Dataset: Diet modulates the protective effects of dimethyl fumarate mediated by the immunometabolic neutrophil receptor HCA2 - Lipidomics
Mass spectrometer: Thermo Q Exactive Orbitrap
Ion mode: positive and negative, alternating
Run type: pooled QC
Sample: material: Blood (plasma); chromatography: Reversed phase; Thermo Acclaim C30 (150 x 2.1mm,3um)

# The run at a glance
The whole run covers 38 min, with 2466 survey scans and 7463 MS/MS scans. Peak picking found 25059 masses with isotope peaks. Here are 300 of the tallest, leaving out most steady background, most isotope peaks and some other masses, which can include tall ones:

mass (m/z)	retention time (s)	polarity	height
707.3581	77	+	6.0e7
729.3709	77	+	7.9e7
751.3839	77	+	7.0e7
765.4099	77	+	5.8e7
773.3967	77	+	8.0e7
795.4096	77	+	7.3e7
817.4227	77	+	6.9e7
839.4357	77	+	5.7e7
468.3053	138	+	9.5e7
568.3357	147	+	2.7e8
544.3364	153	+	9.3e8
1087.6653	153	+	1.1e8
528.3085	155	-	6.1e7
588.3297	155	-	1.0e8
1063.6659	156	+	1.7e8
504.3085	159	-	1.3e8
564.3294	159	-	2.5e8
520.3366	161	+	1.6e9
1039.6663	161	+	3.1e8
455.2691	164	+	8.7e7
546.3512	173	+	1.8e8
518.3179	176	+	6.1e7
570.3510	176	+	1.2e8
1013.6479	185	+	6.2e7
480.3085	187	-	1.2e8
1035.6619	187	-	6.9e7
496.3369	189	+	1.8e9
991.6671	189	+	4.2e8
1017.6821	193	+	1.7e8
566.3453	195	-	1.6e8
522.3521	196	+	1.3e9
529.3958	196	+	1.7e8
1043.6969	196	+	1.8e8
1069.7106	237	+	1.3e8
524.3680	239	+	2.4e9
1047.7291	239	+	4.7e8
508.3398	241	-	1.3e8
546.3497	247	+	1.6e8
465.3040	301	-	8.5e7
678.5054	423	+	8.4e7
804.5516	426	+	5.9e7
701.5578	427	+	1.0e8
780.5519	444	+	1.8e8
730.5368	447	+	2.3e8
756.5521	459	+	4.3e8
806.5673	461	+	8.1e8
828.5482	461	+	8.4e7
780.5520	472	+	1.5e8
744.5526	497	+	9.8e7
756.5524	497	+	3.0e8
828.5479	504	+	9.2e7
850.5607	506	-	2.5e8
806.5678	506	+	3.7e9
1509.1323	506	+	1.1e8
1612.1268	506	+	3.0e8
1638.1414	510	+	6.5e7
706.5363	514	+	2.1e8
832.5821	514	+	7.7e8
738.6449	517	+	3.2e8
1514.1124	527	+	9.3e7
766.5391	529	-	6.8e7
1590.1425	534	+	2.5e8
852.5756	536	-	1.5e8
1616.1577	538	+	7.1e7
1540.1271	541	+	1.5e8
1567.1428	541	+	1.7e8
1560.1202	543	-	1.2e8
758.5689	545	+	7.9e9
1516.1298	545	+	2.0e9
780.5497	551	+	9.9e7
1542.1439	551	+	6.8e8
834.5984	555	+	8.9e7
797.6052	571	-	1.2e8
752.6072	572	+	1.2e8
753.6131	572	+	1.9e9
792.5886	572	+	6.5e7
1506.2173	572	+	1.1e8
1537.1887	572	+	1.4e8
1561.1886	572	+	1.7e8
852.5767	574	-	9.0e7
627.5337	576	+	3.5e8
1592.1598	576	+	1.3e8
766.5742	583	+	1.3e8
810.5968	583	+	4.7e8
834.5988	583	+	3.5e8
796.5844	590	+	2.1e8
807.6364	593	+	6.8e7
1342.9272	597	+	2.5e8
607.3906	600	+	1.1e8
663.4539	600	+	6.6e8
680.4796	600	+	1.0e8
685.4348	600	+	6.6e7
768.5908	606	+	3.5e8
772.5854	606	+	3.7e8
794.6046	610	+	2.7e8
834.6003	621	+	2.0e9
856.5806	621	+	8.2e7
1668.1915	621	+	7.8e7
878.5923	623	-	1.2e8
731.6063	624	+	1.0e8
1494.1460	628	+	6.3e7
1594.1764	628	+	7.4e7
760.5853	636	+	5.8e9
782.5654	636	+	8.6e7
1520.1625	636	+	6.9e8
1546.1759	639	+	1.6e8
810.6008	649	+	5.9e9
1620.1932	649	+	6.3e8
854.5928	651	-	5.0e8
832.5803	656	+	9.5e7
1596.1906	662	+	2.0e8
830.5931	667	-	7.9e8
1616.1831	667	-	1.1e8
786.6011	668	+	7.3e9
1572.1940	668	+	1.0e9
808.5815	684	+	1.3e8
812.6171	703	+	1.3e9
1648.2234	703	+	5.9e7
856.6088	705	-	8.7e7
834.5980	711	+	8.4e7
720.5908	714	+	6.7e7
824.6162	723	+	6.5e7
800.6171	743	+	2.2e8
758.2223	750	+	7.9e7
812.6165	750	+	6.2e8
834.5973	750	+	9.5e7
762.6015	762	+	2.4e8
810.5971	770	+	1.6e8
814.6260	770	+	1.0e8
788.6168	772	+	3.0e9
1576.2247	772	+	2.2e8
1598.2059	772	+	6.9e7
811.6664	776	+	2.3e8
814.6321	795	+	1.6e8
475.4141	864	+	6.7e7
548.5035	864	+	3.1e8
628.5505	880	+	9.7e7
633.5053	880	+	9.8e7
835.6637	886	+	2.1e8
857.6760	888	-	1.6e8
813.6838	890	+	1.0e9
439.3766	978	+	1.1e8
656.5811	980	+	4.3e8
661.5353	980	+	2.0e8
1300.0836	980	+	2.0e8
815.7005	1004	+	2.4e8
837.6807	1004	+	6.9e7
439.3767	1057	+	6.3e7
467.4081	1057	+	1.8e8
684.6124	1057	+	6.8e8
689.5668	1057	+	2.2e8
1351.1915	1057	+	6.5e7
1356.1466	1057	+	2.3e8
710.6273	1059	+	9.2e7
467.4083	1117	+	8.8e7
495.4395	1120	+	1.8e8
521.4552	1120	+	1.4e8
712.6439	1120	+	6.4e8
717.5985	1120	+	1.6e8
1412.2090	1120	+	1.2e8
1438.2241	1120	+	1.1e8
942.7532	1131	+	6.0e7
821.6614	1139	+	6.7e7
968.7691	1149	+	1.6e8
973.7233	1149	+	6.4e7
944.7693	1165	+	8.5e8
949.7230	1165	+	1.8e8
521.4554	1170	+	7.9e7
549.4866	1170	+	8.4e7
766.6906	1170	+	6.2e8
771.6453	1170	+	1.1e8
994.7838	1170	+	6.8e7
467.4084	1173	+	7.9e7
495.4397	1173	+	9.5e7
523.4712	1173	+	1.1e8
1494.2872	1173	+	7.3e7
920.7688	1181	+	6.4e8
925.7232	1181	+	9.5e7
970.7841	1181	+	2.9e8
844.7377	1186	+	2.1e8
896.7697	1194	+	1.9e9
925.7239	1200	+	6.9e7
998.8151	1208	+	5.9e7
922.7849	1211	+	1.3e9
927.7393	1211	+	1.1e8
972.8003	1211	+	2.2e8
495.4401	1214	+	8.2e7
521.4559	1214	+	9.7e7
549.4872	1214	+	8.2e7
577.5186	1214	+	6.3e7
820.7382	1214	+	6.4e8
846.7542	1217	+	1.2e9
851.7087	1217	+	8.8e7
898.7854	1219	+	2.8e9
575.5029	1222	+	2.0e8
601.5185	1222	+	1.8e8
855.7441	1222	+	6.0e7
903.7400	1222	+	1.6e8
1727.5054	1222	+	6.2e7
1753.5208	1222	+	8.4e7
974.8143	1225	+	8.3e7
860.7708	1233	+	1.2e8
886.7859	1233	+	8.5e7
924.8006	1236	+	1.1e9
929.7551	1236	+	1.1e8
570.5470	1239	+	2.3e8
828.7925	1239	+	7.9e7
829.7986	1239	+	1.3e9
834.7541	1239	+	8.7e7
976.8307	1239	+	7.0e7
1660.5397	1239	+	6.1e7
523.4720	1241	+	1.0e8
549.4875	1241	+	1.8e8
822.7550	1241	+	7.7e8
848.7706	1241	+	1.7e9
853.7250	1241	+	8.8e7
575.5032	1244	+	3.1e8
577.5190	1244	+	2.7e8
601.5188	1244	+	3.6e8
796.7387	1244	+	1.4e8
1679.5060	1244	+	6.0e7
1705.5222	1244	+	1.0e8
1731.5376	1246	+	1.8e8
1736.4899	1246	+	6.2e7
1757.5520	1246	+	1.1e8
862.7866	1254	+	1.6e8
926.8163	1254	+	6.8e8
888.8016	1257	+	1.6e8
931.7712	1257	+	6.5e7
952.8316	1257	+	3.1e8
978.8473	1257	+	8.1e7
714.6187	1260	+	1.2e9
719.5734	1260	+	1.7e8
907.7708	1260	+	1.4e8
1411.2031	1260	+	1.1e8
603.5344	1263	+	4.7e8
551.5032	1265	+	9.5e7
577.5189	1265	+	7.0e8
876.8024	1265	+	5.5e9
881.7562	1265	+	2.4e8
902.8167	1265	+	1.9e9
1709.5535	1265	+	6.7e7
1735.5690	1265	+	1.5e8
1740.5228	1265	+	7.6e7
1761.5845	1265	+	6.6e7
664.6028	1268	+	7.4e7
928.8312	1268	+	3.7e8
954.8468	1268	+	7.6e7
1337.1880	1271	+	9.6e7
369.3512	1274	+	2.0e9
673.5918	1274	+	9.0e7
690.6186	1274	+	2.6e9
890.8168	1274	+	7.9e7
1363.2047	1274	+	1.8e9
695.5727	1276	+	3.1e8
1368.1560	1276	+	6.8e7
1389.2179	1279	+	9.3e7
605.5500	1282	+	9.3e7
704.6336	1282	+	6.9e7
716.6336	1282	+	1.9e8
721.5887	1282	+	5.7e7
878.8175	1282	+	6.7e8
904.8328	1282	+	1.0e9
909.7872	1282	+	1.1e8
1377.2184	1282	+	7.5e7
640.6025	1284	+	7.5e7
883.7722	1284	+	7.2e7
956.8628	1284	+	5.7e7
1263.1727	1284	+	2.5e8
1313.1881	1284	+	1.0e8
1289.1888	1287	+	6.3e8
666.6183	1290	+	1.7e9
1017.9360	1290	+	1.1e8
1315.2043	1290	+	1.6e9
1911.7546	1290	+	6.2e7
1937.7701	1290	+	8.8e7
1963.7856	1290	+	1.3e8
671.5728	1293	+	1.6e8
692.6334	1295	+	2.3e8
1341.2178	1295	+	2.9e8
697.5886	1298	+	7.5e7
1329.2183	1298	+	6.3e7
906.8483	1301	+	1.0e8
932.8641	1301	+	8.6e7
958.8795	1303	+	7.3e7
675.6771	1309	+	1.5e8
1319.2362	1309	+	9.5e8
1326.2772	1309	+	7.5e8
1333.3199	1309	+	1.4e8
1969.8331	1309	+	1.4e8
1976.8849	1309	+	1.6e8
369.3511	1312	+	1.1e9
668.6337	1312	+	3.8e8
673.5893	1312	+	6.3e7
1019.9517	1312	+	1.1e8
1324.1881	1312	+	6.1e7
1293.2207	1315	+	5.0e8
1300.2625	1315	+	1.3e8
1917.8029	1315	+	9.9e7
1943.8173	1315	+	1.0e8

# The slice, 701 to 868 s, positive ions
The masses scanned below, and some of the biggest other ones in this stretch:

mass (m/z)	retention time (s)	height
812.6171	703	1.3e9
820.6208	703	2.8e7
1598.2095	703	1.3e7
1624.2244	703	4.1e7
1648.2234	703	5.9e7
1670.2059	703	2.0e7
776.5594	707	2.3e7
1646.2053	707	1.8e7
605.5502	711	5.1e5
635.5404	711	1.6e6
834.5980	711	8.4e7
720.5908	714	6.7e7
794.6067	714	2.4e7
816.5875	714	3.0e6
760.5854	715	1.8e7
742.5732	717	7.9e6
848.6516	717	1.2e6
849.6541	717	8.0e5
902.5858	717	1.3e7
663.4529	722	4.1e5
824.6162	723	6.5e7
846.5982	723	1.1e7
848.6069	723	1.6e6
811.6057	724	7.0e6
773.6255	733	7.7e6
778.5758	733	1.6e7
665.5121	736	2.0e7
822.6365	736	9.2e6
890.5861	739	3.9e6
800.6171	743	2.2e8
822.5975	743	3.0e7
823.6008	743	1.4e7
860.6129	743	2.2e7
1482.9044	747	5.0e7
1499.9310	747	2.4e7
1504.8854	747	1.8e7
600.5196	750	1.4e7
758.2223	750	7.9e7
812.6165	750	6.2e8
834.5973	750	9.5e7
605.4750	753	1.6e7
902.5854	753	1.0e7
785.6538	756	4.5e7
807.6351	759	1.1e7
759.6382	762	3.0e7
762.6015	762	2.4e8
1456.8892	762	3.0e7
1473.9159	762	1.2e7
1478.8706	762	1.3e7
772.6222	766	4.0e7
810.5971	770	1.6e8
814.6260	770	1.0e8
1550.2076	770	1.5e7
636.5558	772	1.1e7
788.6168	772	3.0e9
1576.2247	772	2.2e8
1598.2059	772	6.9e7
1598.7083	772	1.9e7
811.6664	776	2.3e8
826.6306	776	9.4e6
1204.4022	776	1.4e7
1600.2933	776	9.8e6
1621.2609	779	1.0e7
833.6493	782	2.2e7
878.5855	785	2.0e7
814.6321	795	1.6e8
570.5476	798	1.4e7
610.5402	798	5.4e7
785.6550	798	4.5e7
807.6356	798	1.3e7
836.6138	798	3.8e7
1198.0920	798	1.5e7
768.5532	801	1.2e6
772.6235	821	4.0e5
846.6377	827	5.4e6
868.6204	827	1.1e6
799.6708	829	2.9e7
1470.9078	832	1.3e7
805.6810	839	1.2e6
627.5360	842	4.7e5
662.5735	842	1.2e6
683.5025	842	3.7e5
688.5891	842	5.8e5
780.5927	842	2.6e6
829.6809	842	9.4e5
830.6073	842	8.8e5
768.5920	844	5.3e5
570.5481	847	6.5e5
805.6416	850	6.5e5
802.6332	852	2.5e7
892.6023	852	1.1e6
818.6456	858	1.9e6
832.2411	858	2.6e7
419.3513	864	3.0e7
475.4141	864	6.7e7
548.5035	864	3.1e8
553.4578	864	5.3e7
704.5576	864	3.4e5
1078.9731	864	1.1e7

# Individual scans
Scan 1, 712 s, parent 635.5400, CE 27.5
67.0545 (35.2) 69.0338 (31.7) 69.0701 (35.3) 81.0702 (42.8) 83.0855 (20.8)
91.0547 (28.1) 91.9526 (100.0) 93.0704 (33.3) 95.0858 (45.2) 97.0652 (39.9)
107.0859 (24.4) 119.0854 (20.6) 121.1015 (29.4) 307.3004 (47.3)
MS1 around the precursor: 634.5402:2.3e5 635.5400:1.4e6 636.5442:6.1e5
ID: By mass alone: 121.1015 C9H13+, 119.0854 C9H11+, 107.0859 C8H11+, 95.0858 C7H11+, 93.0704 C7H9+, 91.0547 C7H7+, 83.0855 C6H11+, 81.0702 C6H9+, 69.0701 C5H9+, 67.0545 C5H7+. Commonly read as 91.0547 (benzyl or tropylium), though other structures fit.

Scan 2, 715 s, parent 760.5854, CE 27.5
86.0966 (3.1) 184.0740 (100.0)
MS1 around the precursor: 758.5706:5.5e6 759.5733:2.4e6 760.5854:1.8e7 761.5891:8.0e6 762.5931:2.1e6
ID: Ion C42H83NO8P+, likely [M+H]+ of C42H82NO8P; structure open. Class: Glycerophospholipids.
Peak formulas, by exact mass:
184.0740 = C5H15NO4P+

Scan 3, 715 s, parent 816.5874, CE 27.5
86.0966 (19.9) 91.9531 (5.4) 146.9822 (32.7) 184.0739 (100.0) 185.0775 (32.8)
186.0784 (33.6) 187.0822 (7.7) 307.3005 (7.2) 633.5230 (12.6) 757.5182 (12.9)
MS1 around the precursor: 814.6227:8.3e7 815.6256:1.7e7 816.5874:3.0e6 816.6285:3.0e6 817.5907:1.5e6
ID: Ion formula probably C46H84NNaO7P+. Class: Glycerophospholipids. The spectrum may be mixed.
Peak formulas, by exact mass:
757.5182 = C43H75NaO7P+
146.9822 = C2H5NaO4P+
86.0966 = C5H12N+

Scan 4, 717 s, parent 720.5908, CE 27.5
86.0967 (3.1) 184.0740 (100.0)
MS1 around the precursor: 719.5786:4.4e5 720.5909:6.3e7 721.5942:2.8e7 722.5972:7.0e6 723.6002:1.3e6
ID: Ion formula C40H83NO7P+; adduct and structure open. Class: Glycerophospholipids.
Peak formulas, by exact mass:
184.0740 = C5H15NO4P+

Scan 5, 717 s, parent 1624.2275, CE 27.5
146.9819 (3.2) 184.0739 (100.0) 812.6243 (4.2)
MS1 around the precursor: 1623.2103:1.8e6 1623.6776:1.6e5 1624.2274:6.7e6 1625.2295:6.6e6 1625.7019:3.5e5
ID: Likely the lipid PC 38:3 (C46H86NO8P, [2M+H]+). This ion alone may not settle the call.
Peak formulas, by exact mass:
184.0739 = C5H15NO4P+

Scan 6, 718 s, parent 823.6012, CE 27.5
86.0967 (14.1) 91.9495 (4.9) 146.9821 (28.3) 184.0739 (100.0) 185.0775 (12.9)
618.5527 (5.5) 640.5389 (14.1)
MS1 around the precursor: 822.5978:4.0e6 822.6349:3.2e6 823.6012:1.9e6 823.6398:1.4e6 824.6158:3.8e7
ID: Ion formula probably C46H84N2O8P+. This ion alone may not settle the call.
Peak formulas, by exact mass:
184.0739 = C5H15NO4P+
86.0967 = C5H12N+

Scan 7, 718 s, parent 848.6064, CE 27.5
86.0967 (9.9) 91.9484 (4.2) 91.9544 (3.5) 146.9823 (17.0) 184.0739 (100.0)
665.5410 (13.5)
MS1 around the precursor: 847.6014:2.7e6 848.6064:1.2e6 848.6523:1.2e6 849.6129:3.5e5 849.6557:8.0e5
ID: Ion formula probably C47H86NNaO8P+. What was isolated is the M+2 isotope of that ion.

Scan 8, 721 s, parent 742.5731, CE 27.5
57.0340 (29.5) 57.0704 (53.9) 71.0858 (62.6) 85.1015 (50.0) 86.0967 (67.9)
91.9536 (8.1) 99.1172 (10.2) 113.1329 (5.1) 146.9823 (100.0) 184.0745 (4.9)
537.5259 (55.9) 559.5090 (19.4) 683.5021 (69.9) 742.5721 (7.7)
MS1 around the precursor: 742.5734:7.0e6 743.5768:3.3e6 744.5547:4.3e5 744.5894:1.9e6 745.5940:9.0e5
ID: Ion C40H82NNaO7P+, likely [M+Na]+ of C40H82NO7P; structure open. Class: Glycerophospholipids.
Peak formulas, by exact mass:
742.5721 = C40H82NNaO7P+ (precursor)
683.5021 = C37H73NaO7P+
537.5259 = C35H69O3+
146.9823 = C2H5NaO4P+
113.1329 = C8H17+
99.1172 = C7H15+
86.0967 = C5H12N+
85.1015 = C6H13+
71.0858 = C5H11+
57.0704 = C4H9+
57.0340 = C3H5O+

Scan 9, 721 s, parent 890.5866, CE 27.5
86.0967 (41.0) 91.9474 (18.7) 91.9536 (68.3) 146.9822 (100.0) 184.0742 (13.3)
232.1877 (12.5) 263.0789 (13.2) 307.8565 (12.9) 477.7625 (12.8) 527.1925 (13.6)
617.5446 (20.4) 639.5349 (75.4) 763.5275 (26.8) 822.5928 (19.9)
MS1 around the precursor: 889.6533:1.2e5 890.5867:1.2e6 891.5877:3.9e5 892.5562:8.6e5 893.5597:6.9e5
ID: By mass alone: 86.0967 C5H12N+.

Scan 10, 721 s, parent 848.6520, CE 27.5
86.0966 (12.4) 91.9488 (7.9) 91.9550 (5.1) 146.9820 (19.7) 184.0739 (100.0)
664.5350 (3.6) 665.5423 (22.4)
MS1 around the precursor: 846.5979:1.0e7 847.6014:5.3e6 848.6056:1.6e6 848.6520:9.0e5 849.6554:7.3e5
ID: Ion C50H91NO7P+, likely [M+H]+ of C50H90NO7P; structure open. This scan alone may not settle the call. The spectrum may be mixed.
Peak formulas, by exact mass:
184.0739 = C5H15NO4P+
86.0966 = C5H12N+

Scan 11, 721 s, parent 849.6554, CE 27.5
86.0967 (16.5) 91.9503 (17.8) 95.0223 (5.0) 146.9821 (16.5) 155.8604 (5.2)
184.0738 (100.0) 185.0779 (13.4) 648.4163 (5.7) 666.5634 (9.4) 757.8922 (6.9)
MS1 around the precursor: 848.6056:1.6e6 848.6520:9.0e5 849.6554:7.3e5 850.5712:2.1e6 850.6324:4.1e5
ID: Likely the lipid PC O-42:6 (C50H90NO7P, [M+H]+). What was isolated is the M+1 isotope of that ion.

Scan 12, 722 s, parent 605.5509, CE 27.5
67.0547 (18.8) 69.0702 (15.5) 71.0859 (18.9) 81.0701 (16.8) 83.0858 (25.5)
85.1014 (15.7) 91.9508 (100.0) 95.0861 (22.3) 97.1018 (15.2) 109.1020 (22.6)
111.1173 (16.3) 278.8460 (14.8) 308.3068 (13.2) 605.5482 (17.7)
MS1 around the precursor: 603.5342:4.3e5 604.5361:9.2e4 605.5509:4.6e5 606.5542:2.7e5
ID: Ion formula C39H73O4+; adduct and structure open. Class: Glycerolipids. This scan alone may not settle the call.
Peak formulas, by exact mass:
605.5482 = C39H73O4+ (precursor)
111.1173 = C8H15+
109.1020 = C8H13+
97.1018 = C7H13+
95.0861 = C7H11+
85.1014 = C6H13+
83.0858 = C6H11+
81.0701 = C6H9+
71.0859 = C5H11+
69.0702 = C5H9+
67.0547 = C5H7+

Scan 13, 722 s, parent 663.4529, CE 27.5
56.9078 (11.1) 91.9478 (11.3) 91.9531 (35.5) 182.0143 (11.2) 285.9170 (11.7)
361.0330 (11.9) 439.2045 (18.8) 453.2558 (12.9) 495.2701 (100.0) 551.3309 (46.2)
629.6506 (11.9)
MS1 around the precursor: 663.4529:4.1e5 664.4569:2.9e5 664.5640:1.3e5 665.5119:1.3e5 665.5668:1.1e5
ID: Likely Tris(2,4-di-tert-butylphenyl)phosphate, CC(C)(C)c1ccc(OP(=O)(Oc2ccc(C(C)(C)C)cc2C(C)(C)C)Oc2ccc(C(C)(C)C)cc2C(C)(C)C)c(C(C)(C)C)c1 or a close isomer (C42H63O4P, [M+H]+).
Chance of each structure for C42H63O4P [M+H]+:
Tris(2,4-di-tert-butylphenyl)phosphate, CC(C)(C)c1ccc(OP(=O)(Oc2ccc(C(C)(C)C)cc2C(C)(C)C)Oc2ccc(C(C)(C)C)cc2C(C)(C)C)c(C(C)(C)C)c1 (0.33)
tris(3,5-ditert-butylphenyl) phosphate, CC(C)(C)c1cc(OP(=O)(Oc2cc(C(C)(C)C)cc(C(C)(C)C)c2)Oc2cc(C(C)(C)C)cc(C(C)(C)C)c2)cc(C(C)(C)C)c1 (0.07)
other (0.60)
Peak formulas, by exact mass:
551.3309 = C34H48O4P+
495.2701 = C30H40O4P+
453.2558 = C28H38O3P+
439.2045 = C26H32O4P+
182.0143 = C8H7O3P+•

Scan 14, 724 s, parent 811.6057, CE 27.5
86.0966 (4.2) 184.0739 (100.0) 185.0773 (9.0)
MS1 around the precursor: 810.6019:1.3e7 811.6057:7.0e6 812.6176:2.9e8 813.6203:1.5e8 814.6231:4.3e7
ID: Lipid PC 38:4 (C46H84NO8P, [M+H]+); chains and positions are not fixed. What was isolated is the M+1 isotope of that ion.

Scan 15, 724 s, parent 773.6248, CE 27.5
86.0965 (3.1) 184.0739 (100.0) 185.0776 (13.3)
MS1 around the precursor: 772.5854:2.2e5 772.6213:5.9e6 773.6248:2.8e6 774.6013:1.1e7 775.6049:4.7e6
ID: Likely the lipid PC O-36:2 (C44H86NO7P, [M+H]+). What was isolated is the M+1 isotope of that ion.

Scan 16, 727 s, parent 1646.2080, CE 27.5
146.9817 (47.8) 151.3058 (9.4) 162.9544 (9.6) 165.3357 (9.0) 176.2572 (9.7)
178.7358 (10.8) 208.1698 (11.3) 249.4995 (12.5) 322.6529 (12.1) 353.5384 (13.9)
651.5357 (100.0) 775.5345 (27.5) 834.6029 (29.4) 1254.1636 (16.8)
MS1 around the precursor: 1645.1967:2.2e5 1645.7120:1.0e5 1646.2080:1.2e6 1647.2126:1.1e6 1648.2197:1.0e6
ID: Elutes with scan 5, and together they fit one molecule, C46H86NO8P, as [2M+H]+ there and [2M+Na]+ here. That would make the ion C92H172N2NaO16P2+.

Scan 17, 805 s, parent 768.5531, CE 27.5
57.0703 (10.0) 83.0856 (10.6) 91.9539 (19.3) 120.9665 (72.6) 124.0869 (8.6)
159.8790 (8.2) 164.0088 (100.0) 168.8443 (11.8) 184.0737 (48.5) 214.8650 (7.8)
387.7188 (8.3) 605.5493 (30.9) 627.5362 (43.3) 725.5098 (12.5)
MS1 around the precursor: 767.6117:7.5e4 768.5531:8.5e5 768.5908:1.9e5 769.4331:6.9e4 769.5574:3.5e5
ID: Ion formula C41H80NNaO8P+; adduct and structure open. Class: Glycerophospholipids.
Peak formulas, by exact mass:
725.5098 = C39H75NaO8P+
627.5362 = C39H72NaO4+
164.0088 = C2H8NNaO4P+
83.0856 = C6H11+
57.0703 = C4H9+

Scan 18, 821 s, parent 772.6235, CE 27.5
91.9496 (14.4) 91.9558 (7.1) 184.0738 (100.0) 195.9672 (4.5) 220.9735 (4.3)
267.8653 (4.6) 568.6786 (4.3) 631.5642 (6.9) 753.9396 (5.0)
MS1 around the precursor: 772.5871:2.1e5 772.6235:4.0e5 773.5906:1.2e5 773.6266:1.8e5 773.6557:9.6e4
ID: Lipid: PC O-36:2 (C44H86NO7P, [M+H]+). Only the total of carbons and double bonds is known.
Peak formulas, by exact mass:
184.0738 = C5H15NO4P+

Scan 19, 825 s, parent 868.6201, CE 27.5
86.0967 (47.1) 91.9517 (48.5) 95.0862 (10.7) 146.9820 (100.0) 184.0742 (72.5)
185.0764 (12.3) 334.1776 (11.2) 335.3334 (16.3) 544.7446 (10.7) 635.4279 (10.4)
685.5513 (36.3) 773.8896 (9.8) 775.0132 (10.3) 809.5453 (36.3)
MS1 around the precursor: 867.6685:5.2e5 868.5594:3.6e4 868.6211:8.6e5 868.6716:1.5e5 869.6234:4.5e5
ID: Lipid PC O-42:7 (C50H88NO7P, [M+Na]+); chains and positions are not fixed. This ion alone may not settle the call.
Peak formulas, by exact mass:
809.5453 = C47H79NaO7P+
335.3334 = C23H43O+
146.9820 = C2H5NaO4P+
95.0862 = C7H11+
86.0967 = C5H12N+

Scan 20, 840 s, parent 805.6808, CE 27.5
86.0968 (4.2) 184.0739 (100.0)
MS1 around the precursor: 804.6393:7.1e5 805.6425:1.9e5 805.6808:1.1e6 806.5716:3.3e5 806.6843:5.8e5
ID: Ion formula probably C45H94N2O7P+.
Peak formulas, by exact mass:
184.0739 = C5H15NO4P+
86.0968 = C5H12N+

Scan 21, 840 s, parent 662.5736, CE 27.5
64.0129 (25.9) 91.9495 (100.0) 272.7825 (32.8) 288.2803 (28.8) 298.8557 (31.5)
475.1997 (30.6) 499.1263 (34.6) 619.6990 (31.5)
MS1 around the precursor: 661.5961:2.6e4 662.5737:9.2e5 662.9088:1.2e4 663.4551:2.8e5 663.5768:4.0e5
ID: Ion formula probably C41H76NO5+. This scan alone may not settle the call. Some main peaks are unassigned, so the spectrum may be mixed.

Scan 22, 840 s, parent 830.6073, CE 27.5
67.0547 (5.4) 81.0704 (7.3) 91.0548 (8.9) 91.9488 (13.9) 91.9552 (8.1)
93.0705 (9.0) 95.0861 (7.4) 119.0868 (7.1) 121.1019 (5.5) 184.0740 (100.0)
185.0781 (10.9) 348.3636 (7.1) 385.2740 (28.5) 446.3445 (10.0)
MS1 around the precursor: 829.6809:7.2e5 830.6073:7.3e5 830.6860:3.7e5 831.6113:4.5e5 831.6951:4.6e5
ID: Ion formula probably C49H85NO7P+. Class: Glycerophospholipids.
Peak formulas, by exact mass:
446.3445 = C31H44NO+
348.3636 = C24H46N+
184.0740 = C5H15NO4P+
121.1019 = C9H13+
119.0868 = C9H11+
95.0861 = C7H11+
93.0705 = C7H9+
91.0548 = C7H7+
81.0704 = C6H9+
67.0547 = C5H7+

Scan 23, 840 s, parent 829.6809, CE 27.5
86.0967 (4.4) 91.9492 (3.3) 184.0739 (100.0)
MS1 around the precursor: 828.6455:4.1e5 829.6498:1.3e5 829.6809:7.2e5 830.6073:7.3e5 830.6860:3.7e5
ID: Ion formula probably C47H94N2O7P+.
Peak formulas, by exact mass:
184.0739 = C5H15NO4P+
86.0967 = C5H12N+

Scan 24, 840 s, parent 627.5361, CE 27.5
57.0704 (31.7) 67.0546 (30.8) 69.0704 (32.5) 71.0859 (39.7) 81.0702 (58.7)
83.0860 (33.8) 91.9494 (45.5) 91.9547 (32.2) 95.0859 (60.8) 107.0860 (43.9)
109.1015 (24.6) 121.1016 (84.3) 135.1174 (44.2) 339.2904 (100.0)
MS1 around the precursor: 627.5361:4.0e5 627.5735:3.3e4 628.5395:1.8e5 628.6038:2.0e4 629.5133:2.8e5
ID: Ion formula probably C41H71O4+.
Peak formulas, by exact mass:
339.2904 = C21H39O3+
135.1174 = C10H15+
121.1016 = C9H13+
109.1015 = C8H13+
107.0860 = C8H11+
95.0859 = C7H11+
83.0860 = C6H11+
81.0702 = C6H9+
71.0859 = C5H11+
69.0704 = C5H9+
67.0546 = C5H7+
57.0704 = C4H9+

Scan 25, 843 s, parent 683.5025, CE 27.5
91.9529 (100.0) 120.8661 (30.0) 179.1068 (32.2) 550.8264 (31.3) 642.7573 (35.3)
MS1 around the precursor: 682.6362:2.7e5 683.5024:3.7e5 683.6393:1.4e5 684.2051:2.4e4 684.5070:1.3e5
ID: Reads as inorganic or metal-containing ion.

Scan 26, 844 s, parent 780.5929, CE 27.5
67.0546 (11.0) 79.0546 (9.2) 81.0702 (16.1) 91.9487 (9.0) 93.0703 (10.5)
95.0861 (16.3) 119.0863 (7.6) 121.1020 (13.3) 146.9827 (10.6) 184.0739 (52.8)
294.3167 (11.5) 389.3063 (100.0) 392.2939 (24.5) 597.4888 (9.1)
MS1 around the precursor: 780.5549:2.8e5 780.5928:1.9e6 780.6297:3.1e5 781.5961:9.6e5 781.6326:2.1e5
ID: Ion formula C45H83NO7P+; adduct and structure open. Class: Glycerophospholipids. This scan alone may not settle the call.
Peak formulas, by exact mass:
389.3063 = C25H41O3+
294.3167 = C20H40N+
184.0739 = C5H15NO4P+
121.1020 = C9H13+
119.0863 = C9H11+
95.0861 = C7H11+
93.0703 = C7H9+
81.0702 = C6H9+
79.0546 = C6H7+
67.0546 = C5H7+

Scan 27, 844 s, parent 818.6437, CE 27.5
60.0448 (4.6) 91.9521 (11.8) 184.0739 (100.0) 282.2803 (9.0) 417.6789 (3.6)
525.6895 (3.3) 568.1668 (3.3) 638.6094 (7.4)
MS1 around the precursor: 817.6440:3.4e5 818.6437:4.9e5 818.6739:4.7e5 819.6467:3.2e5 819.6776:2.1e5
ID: Ion formula probably C47H90NNaO6P+. This ion alone may not settle the call. The spectrum may be mixed.
Peak formulas, by exact mass:
282.2803 = C18H36NO+
60.0448 = C2H6NO+

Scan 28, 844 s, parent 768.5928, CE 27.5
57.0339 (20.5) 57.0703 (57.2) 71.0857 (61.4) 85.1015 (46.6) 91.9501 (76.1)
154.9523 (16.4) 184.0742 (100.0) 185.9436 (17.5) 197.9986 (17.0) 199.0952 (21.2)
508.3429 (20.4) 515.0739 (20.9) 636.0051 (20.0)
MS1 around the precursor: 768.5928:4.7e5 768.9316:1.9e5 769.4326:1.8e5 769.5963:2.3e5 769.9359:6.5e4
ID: By mass alone: 85.1015 C6H13+, 71.0857 C5H11+, 57.0703 C4H9+, 57.0339 C3H5O+.

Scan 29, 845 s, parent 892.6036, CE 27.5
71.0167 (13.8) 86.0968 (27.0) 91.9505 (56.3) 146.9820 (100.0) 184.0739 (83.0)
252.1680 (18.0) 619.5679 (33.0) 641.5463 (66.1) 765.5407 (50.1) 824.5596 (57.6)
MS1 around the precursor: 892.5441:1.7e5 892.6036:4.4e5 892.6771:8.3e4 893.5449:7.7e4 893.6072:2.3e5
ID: Ion formula probably C48H88NNaO10P+. This ion alone may not settle the call.
Peak formulas, by exact mass:
146.9820 = C2H5NaO4P+
86.0968 = C5H12N+

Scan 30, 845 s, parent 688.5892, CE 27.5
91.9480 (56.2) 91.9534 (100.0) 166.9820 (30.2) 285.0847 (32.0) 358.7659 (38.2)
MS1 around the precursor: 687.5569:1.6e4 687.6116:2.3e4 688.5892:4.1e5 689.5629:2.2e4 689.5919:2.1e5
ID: Reads as inorganic or metal-containing ion.

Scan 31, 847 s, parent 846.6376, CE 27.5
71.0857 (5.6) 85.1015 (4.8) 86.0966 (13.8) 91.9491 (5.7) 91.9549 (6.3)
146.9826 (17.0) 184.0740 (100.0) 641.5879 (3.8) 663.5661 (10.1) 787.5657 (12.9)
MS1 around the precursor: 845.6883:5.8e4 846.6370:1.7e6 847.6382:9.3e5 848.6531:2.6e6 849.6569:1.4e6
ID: This mass peaks at the same time as that of scan 19, and together they fit one molecule, C50H88NO7P, as [M+Na]+ there and [M+H]+ here. So this ion is probably C50H89NO7P+.
Peak formulas, by exact mass:
787.5657 = C47H80O7P+
184.0740 = C5H15NO4P+
86.0966 = C5H12N+
85.1015 = C6H13+
71.0857 = C5H11+

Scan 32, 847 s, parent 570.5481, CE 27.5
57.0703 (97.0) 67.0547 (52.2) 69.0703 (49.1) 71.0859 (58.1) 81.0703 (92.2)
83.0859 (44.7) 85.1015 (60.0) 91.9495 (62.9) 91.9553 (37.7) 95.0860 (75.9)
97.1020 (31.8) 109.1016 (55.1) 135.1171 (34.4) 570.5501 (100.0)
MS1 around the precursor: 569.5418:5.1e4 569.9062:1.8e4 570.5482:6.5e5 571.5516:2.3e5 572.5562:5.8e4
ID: By mass alone: 135.1171 C10H15+, 109.1016 C8H13+, 97.1020 C7H13+, 95.0860 C7H11+, 85.1015 C6H13+, 83.0859 C6H11+, 81.0703 C6H9+, 71.0859 C5H11+, 69.0703 C5H9+, 67.0547 C5H7+, 57.0703 C4H9+. Formula candidates: C35H72NO4+, score 0.31.

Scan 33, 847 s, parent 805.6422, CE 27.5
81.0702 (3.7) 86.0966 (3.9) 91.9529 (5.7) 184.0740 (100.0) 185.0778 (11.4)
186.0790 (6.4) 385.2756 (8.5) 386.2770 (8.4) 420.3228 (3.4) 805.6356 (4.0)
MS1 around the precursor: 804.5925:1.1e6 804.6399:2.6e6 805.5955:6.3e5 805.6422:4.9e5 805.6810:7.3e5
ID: A weak lead: PC 36:1, C44H86NO8P, [M+NH4]+. This ion alone may not settle the call. The spectrum may be mixed.
Peak formulas, by exact mass:
184.0740 = C5H15NO4P+

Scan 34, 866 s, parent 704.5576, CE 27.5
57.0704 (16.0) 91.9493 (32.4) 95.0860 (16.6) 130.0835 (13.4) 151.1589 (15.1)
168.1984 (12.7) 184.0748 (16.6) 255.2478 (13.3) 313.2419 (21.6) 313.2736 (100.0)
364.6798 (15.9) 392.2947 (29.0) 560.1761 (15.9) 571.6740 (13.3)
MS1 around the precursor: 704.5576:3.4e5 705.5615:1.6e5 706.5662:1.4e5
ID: Ion formula C39H79NO7P+; adduct and structure open. Class: Glycerophospholipids.
Peak formulas, by exact mass:
392.2947 = C20H43NO4P+
313.2736 = C19H37O3+
313.2419 = C21H31NO+•
184.0748 = C5H15NO4P+
95.0860 = C7H11+
57.0704 = C4H9+

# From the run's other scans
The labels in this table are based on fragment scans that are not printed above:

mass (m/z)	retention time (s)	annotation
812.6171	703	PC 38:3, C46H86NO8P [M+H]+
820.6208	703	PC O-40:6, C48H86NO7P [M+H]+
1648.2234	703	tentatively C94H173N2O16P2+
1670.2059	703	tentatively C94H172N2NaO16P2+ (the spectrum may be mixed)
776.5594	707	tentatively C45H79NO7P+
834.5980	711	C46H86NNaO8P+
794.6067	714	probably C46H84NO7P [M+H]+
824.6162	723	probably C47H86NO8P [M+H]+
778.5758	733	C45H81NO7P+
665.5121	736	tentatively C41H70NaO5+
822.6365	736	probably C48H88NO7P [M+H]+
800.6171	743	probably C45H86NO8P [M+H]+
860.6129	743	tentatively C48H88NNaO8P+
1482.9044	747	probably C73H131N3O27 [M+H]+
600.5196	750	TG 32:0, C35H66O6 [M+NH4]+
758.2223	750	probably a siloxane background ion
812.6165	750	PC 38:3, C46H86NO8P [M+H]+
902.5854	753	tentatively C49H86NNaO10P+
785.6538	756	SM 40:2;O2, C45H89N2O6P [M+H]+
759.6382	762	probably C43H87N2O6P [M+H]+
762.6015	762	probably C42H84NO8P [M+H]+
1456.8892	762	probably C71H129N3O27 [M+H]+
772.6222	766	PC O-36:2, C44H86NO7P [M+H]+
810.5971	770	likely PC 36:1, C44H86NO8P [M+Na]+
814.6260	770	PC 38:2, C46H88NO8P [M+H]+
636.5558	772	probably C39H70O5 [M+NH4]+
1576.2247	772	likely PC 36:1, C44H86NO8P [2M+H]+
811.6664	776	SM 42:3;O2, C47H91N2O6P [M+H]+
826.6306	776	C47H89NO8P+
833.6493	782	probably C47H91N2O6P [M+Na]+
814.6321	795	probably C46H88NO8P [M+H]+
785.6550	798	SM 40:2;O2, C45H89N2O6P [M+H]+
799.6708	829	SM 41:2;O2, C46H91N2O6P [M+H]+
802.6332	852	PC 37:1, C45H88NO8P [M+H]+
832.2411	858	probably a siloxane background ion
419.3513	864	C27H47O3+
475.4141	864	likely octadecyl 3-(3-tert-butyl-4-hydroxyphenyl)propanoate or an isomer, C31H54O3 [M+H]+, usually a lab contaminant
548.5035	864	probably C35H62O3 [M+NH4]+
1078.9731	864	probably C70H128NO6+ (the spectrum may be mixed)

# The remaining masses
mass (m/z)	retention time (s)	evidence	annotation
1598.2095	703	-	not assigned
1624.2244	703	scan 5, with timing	probably [2M+H]+ of the molecule that gives 812.6171 (PC 38:3)
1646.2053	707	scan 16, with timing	probably [2M+Na]+ of the molecule that gives 812.6171 (PC 38:3)
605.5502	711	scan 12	probably C39H73O4+
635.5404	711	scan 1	not assigned
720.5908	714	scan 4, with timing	probably [M+H]+ of the molecule that gives 742.5732 (C40H82NO7P)
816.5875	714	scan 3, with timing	probably [M+Na]+ of the molecule that gives 794.6067 (C46H84NO7P)
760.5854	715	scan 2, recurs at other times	probably C42H82NO8P [M+H]+ (perhaps background, or a peak's tail)
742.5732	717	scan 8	probably C40H82NO7P [M+Na]+
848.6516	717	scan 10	probably C50H90NO7P [M+H]+ (the spectrum may be mixed)
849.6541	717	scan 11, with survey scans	probably an isotope peak of 848.6516
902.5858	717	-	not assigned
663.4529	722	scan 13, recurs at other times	likely Tris(2,4-di-tert-butylphenyl)phosphate or an isomer, C42H63O4P [M+H]+, usually a lab contaminant (perhaps background, or a peak's tail)
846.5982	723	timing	probably [M+Na]+ of the molecule that gives 824.6162 (C47H86NO8P)
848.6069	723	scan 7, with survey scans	probably an isotope peak of 846.5982
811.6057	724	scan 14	perhaps an isotope peak of C46H85NO8P+
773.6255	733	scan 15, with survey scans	probably an isotope peak of 772.6221
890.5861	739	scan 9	not assigned
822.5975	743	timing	probably [M+Na]+ of the molecule that gives 800.6171 (C45H86NO8P)
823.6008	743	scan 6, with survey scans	probably an isotope peak of 822.5975, and not the ion that its scan alone suggests
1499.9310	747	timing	probably [M+NH4]+ of the molecule that gives 1482.9044 (C73H131N3O27)
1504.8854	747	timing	probably [M+Na]+ of the molecule that gives 1482.9044 (C73H131N3O27)
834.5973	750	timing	probably [M+Na]+ of the molecule that gives 812.6165 (PC 38:3)
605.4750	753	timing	probably [M+Na]+ of the molecule that gives 600.5196 (TG 32:0)
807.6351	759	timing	probably [M+Na]+ of the molecule that gives 785.6538 (SM 40:2;O2)
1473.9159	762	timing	probably [M+NH4]+ of the molecule that gives 1456.8892 (C71H129N3O27)
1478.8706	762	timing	probably [M+Na]+ of the molecule that gives 1456.8892 (C71H129N3O27)
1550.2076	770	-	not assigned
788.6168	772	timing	probably [M+H]+ of the molecule that gives 810.5971 (likely PC 36:1)
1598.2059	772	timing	probably [2M+Na]+ of the molecule that gives 810.5971 (likely PC 36:1)
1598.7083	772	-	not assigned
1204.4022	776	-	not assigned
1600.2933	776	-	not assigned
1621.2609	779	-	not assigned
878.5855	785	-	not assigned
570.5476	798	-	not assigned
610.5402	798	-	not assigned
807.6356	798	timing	probably [M+Na]+ of the molecule that gives 785.6550 (SM 40:2;O2)
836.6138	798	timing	probably [M+Na]+ of the molecule that gives 814.6321 (C46H88NO8P)
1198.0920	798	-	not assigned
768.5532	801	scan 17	C41H80NNaO8P+
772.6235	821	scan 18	PC O-36:2, C44H86NO7P [M+H]+
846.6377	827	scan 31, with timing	probably [M+H]+ of the molecule that gives 868.6204 (likely PC O-42:7)
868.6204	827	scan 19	likely PC O-42:7, C50H88NO7P [M+Na]+
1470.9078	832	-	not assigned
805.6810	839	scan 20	tentatively C45H94N2O7P+
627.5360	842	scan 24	tentatively C41H71O4+
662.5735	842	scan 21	tentatively C41H76NO5+ (the spectrum may be mixed)
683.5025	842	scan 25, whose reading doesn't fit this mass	not assigned
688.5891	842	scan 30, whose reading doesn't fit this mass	not assigned
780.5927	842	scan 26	probably C45H83NO7P+
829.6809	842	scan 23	tentatively C47H94N2O7P+
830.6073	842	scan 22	tentatively C49H85NO7P+
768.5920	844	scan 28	not assigned
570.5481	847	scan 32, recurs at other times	not assigned (perhaps background, or a peak's tail)
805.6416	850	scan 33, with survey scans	probably an isotope peak of 802.6332, and not the ion that its scan alone suggests
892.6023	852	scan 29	tentatively C48H88NNaO10P+
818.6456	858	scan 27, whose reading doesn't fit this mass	not assigned
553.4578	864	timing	probably [M+Na]+ of the molecule that gives 548.5035 (C35H62O3)
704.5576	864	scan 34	C39H79NO7P+

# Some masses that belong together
- At 703 s, 3 masses probably come from one molecule, PC 38:3 (C46H86NO8P): 812.6171 [M+H]+, 1624.2244 [2M+H]+ and 1646.2053 [2M+Na]+.
- At 714 s, 2 masses probably come from one molecule, C46H84NO7P: 794.6067 [M+H]+ and 816.5875 [M+Na]+.
- At 717 s, 2 masses probably come from one molecule, C40H82NO7P: 742.5732 [M+Na]+ and 720.5908 [M+H]+.
- At 723 s, 2 masses probably come from one molecule, C47H86NO8P: 824.6162 [M+H]+ and 846.5982 [M+Na]+.
- At 743 s, 2 masses probably come from one molecule, C45H86NO8P: 800.6171 [M+H]+ and 822.5975 [M+Na]+.
- At 747 s, 3 masses probably come from one molecule, C73H131N3O27: 1482.9044 [M+H]+, 1504.8854 [M+Na]+ and 1499.9310 [M+NH4]+.
- At 750 s, 2 masses probably come from one molecule, PC 38:3 (C46H86NO8P): 812.6165 [M+H]+ and 834.5973 [M+Na]+.
- At 750 s, 2 masses probably come from one molecule, TG 32:0 (C35H66O6): 600.5196 [M+NH4]+ and 605.4750 [M+Na]+.
- At 756 s, 2 masses probably come from one molecule, SM 40:2;O2 (C45H89N2O6P): 785.6538 [M+H]+ and 807.6351 [M+Na]+.
- At 762 s, 3 masses probably come from one molecule, C71H129N3O27: 1456.8892 [M+H]+, 1478.8706 [M+Na]+ and 1473.9159 [M+NH4]+.
- At 770 s, 3 masses probably come from one molecule, likely PC 36:1 (C44H86NO8P): 810.5971 [M+Na]+, 788.6168 [M+H]+ and 1598.2059 [2M+Na]+.
- At 795 s, 2 masses probably come from one molecule, C46H88NO8P: 814.6321 [M+H]+ and 836.6138 [M+Na]+.
- At 798 s, 2 masses probably come from one molecule, SM 40:2;O2 (C45H89N2O6P): 785.6550 [M+H]+ and 807.6356 [M+Na]+.
- At 827 s, 2 masses probably come from one molecule, likely PC O-42:7 (C50H88NO7P): 868.6204 [M+Na]+ and 846.6377 [M+H]+.
- At 864 s, 2 masses probably come from one molecule, C35H62O3: 548.5035 [M+NH4]+ and 553.4578 [M+Na]+.